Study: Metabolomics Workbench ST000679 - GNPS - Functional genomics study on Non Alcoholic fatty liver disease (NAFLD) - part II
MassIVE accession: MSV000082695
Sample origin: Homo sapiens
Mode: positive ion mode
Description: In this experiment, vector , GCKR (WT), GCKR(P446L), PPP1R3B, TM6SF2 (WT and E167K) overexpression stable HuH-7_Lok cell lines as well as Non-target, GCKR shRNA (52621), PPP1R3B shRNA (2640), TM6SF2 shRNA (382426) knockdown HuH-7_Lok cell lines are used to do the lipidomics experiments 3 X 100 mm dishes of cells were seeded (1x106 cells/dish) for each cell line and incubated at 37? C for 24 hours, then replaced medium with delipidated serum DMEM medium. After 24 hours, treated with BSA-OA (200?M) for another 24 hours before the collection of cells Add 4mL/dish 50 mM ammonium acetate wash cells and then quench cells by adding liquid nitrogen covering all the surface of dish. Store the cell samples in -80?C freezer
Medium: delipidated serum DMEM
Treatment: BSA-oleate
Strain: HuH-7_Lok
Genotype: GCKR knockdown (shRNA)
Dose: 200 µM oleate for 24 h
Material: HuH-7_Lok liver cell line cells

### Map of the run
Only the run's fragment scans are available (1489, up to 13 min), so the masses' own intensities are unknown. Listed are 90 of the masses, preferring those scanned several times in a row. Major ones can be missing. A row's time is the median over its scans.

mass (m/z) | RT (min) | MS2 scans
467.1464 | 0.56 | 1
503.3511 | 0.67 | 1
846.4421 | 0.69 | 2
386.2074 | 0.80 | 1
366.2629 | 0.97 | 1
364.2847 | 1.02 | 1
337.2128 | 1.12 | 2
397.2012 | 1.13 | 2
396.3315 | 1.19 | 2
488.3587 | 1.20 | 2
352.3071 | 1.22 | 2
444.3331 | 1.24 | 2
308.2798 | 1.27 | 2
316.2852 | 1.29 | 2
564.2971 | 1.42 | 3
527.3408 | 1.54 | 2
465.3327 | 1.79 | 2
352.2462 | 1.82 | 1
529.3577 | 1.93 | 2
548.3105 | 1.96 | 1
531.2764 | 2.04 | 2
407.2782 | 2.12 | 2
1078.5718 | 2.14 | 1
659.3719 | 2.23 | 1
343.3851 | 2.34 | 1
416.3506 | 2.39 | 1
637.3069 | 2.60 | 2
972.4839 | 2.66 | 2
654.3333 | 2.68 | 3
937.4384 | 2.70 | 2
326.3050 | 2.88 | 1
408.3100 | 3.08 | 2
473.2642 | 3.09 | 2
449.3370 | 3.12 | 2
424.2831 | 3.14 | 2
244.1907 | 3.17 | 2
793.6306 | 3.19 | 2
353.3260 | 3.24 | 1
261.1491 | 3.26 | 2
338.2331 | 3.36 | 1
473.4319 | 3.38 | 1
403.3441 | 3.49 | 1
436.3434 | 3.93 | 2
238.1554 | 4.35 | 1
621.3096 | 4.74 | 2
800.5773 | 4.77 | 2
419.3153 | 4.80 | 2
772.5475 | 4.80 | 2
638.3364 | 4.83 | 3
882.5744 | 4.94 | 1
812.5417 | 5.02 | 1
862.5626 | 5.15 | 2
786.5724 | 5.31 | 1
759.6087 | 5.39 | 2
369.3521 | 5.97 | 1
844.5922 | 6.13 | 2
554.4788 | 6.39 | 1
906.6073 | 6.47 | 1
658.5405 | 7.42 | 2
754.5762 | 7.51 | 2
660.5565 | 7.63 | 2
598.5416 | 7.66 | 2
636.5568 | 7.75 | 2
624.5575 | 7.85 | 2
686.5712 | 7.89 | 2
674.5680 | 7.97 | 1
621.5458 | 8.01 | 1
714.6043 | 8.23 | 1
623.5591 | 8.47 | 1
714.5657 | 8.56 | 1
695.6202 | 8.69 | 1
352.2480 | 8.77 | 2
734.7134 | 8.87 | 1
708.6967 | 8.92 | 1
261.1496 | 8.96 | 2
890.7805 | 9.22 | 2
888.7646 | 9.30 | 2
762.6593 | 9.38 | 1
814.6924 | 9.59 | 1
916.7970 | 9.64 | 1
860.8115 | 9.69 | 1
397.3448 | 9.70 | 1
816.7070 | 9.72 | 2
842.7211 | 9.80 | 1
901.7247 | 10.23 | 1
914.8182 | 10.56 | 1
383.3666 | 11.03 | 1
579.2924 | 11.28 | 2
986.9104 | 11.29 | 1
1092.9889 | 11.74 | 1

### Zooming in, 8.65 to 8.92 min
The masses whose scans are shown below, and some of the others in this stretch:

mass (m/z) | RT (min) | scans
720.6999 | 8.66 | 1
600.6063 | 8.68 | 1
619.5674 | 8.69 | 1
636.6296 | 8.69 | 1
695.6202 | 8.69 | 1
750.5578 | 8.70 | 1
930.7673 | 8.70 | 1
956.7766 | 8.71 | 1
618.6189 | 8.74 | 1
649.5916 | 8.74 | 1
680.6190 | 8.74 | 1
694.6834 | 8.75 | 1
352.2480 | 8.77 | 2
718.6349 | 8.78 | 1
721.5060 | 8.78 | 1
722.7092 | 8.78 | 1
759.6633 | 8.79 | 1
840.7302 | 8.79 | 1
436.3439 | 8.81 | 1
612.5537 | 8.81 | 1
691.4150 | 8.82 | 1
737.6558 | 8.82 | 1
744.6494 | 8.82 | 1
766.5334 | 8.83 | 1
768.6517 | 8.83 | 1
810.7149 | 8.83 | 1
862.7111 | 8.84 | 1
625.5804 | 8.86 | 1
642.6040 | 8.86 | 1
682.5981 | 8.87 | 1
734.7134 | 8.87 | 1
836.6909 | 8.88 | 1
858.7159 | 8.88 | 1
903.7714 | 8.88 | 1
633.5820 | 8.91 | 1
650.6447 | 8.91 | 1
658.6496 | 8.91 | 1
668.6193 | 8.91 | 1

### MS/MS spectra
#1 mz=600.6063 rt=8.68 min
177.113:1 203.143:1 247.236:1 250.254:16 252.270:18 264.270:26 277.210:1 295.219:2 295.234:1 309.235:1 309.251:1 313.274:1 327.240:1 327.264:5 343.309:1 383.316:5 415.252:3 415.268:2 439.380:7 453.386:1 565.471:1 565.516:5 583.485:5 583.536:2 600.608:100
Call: Formula candidates: C41H78NO+ 0.23.

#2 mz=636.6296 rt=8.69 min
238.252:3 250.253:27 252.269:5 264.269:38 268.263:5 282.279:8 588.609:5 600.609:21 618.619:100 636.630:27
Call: Fragments are those of a ceramide. Mass fits Cer 41:1;O2, C41H81NO3, as [M+H]+.
Peaks: 250.253: C17H32N+; 252.269: C17H34N+; 264.269: C18H34N+; 268.263: C17H34NO+; 282.279: C18H36NO+; 588.609: C40H78NO+ loss of CH4O2; 600.609: C41H78NO+ loss of 2 H2O; 618.619: C41H80NO2+ loss of H2O; 636.630: C41H82NO3+ (precursor)

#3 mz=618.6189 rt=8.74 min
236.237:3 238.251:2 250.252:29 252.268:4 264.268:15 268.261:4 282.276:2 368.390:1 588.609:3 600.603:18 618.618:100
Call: Elutes with scan 2, and the two masses fit one molecule, C41H81NO3, as [M+H]+ there and [M+H-H2O]+ here. So this ion is probably C41H80NO2+.
Peaks: 236.237: C16H30N+; 238.251: C16H32N+; 250.252: C17H32N+; 252.268: C17H34N+; 264.268: C18H34N+; 588.609: C40H78NO+ loss of CH2O; 600.603: C41H78NO+ loss of H2O; 618.618: C41H80NO2+ (precursor)

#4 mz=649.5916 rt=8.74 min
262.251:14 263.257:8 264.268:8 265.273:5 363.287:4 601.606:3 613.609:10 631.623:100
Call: Best ion formula, uncertain: C43H78NaO2+. This ion alone may not settle the call. Much of the strong signal is not assigned to this ion.

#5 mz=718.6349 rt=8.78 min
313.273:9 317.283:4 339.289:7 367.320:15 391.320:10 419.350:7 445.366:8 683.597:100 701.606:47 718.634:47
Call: Best ion formula, uncertain: C45H84NO5+.
Peaks: 313.273: C19H37O3+; 317.283: C22H37O+; 339.289: C21H39O3+; 367.320: C23H43O3+; 391.320: C25H43O3+; 419.350: C27H47O3+; 445.366: C29H49O3+; 683.597: C45H79O4+ loss of H2O + NH3; 701.606: C45H81O5+ loss of NH3; 718.634: C45H84NO5+ (precursor)

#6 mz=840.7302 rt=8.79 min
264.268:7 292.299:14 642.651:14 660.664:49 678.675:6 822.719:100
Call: Likely formula C50H97NO8 ([M+H]+, ion C50H98NO8+). (p = 0.99).
Peaks: 264.268: C18H34N+; 292.299: C20H38N+; 642.651: C44H84NO+; 660.664: C44H86NO2+; 678.675: C44H88NO3+; 822.719: C50H96NO7+ loss of H2O

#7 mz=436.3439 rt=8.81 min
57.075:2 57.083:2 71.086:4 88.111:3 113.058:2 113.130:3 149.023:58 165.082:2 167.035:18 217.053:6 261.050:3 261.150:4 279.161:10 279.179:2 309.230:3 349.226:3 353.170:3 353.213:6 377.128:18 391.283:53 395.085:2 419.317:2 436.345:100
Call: Likely formula C26H42O4 ([M+NH4]+, ion C26H46NO4+). (p = 0.87). Likely class: Benzene and substituted derivatives. A better scan would help confirm this.
Peaks: 71.086: C5H11+; 149.023: C8H5O3+; 391.283: C24H39O4+ loss of C2H7N; 436.345: C26H46NO4+ (precursor)

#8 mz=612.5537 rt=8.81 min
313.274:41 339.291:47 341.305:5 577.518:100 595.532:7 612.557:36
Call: Fragments are those of a diacylglycerol. Mass fits DG 16:0_18:1, C37H70O5, as [M+NH4]+.
Peaks: 313.274: C19H37O3+; 339.291: C21H39O3+; 341.305: C21H41O3+; 577.518: C37H69O4+ loss of H2O + NH3; 595.532: C37H71O5+ loss of NH3; 612.557: C37H74NO5+ (precursor)

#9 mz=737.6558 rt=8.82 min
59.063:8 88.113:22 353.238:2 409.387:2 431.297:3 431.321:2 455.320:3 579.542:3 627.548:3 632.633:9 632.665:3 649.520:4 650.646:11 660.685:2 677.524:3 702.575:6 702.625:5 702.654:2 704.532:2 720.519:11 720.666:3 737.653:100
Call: Best ion formula, uncertain: C48H85N2O3+. This ion alone may not settle the call.

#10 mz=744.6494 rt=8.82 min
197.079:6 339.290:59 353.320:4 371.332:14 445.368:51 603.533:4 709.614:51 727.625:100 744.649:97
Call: Fragments are those of a diacylglycerol. Mass fits DG 18:1_26:4, C47H82O5, as [M+NH4]+. Double-bond positions are not determined.
Peaks: 197.079: C10H13O4+; 339.290: C21H39O3+; 353.320: C26H41+; 371.332: C26H43O+; 445.368: C29H49O3+; 603.533: C39H71O4+; 709.614: C47H81O4+ loss of H2O + NH3; 727.625: C47H83O5+ loss of NH3; 744.649: C47H86NO5+ (precursor)

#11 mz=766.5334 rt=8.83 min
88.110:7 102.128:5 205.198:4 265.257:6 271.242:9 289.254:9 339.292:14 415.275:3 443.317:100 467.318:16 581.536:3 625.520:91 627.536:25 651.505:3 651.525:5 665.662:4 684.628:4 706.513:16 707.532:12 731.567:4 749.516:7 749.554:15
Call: A weak lead: PE 38:5, C43H76NO8P, [M+H]+. A better scan would help confirm this. (p = 0.63).
Peaks: 102.128: C6H16N+; 271.242: C20H31+; 289.254: C20H33O+; 339.292: C24H37N+•; 443.317: C28H43O4+; 467.318: C26H46NO4P+•; 625.520: C41H69O4+; 627.536: C41H71O4+; 706.513: C41H73NO6P+ loss of C2H4O2; 749.516: C43H74O8P+ loss of NH3

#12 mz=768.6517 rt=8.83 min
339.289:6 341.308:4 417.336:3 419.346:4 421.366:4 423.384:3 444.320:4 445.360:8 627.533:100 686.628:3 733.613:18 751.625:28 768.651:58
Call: Neutral losses: NH3 to 751.625, H2O + NH3 to 733.613.

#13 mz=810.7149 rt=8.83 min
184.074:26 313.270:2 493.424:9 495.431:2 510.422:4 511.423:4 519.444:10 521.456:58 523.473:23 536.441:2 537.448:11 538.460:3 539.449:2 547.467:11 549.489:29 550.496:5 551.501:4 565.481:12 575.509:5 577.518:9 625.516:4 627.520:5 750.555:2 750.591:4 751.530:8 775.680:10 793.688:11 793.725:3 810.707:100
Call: Neutral losses: NH3 to 793.688, H2O + NH3 to 775.680.

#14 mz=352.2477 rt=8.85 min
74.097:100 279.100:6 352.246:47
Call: Fragments with one fitting formula: 74.097 C4H12N+. Formula candidates: C20H34NO4+ 0.51.

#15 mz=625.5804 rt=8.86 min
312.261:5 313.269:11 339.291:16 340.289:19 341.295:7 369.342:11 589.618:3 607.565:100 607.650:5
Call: Best ion formula, uncertain: C39H77O5+. This ion alone may not settle the call. (p = 0.65).
Peaks: 339.291: C21H39O3+; 607.565: C39H75O4+ loss of H2O

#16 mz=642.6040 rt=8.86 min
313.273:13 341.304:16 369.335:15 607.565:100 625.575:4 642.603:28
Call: Best ion formula, uncertain: C39H80NO5+.
Peaks: 313.273: C19H37O3+; 341.304: C21H41O3+; 369.335: C23H45O3+; 607.565: C39H75O4+ loss of H2O + NH3; 625.575: C39H77O5+ loss of NH3; 642.603: C39H80NO5+ (precursor)

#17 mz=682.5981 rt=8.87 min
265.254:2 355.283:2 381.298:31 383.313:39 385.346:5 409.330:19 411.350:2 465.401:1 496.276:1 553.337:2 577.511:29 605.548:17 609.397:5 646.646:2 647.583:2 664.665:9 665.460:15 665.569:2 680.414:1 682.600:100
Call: Best ion formula, uncertain: C41H80NO6+.
Peaks: 265.254: C18H33O+; 355.283: C21H39O4+; 381.298: C23H41O4+; 383.313: C23H43O4+; 409.330: C25H45O4+; 605.548: C39H73O4+ loss of C2H7NO2; 665.569: C41H77O6+ loss of NH3; 682.600: C41H80NO6+ (precursor)

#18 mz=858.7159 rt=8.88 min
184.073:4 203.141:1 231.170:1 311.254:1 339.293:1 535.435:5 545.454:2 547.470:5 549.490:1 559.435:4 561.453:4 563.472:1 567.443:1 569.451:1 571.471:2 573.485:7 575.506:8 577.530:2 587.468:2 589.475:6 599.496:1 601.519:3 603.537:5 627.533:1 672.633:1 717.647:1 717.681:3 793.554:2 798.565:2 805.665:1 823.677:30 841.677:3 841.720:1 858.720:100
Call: Best ion formula, uncertain: C53H96NO7+. (p = 0.67).
Peaks: 535.435: C33H59O5+; 545.454: C35H61O4+; 547.470: C35H63O4+; 559.435: C35H59O5+; 561.453: C35H61O5+; 571.471: C37H63O4+; 573.485: C37H65O4+; 575.506: C37H67O4+; 577.530: C41H69O+; 587.468: C37H63O5+; 601.519: C39H69O4+; 603.537: C39H71O4+; 672.633: C44H82NO3+; 717.681: C50H87NO+•; 823.677: C53H91O6+ loss of H2O + NH3; 858.720: C53H96NO7+ (precursor)

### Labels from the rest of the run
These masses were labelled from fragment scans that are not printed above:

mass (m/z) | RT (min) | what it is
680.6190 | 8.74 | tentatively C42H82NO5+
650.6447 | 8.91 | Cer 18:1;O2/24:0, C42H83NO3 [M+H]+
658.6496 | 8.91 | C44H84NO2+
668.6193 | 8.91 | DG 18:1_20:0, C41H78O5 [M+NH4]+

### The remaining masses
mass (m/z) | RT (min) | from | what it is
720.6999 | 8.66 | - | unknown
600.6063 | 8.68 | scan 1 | unknown
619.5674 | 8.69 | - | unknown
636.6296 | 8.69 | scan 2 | Cer 41:1;O2, C41H81NO3 [M+H]+
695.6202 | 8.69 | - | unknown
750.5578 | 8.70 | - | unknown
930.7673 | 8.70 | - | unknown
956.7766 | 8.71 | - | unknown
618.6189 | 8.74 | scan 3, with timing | probably [M+H-H2O]+ of the molecule that gives 636.6296 (Cer 41:1;O2)
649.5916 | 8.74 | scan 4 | tentatively C43H78NaO2+ (the spectrum may be mixed)
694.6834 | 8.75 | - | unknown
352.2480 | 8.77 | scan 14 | unknown
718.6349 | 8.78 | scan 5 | tentatively C45H84NO5+
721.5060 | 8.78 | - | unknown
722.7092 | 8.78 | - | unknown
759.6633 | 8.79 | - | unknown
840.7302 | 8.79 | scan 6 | probably C50H97NO8 [M+H]+
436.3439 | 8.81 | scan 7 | probably C26H42O4 [M+NH4]+
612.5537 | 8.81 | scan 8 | DG 16:0_18:1, C37H70O5 [M+NH4]+
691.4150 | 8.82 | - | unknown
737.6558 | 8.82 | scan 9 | tentatively C48H85N2O3+
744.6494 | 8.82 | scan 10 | DG 18:1_26:4, C47H82O5 [M+NH4]+
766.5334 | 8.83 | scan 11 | tentatively PE 38:5, C43H76NO8P [M+H]+
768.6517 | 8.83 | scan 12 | unknown
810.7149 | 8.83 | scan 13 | unknown
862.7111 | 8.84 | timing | probably [M+Na]+ of the molecule that gives 840.7302 (C50H97NO8)
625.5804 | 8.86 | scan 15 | tentatively C39H77O5+
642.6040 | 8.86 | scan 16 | tentatively C39H80NO5+
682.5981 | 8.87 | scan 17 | tentatively C41H80NO6+
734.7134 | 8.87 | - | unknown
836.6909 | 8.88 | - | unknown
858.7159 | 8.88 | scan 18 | tentatively C53H96NO7+
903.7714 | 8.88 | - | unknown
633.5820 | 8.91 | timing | probably [M+H-H2O]+ of the molecule that gives 668.6193 (DG 18:1_20:0)

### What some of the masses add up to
- At 8.69 min, 2 masses probably come from one molecule, Cer 41:1;O2 (C41H81NO3): 636.6296 [M+H]+ and 618.6189 [M+H-H2O]+.
- At 8.79 min, 2 masses probably come from one molecule, C50H97NO8: 840.7302 [M+H]+ and 862.7111 [M+Na]+.
- At 8.91 min, 2 masses probably come from one molecule, DG 18:1_20:0 (C41H78O5): 668.6193 [M+NH4]+ and 633.5820 [M+H-H2O]+.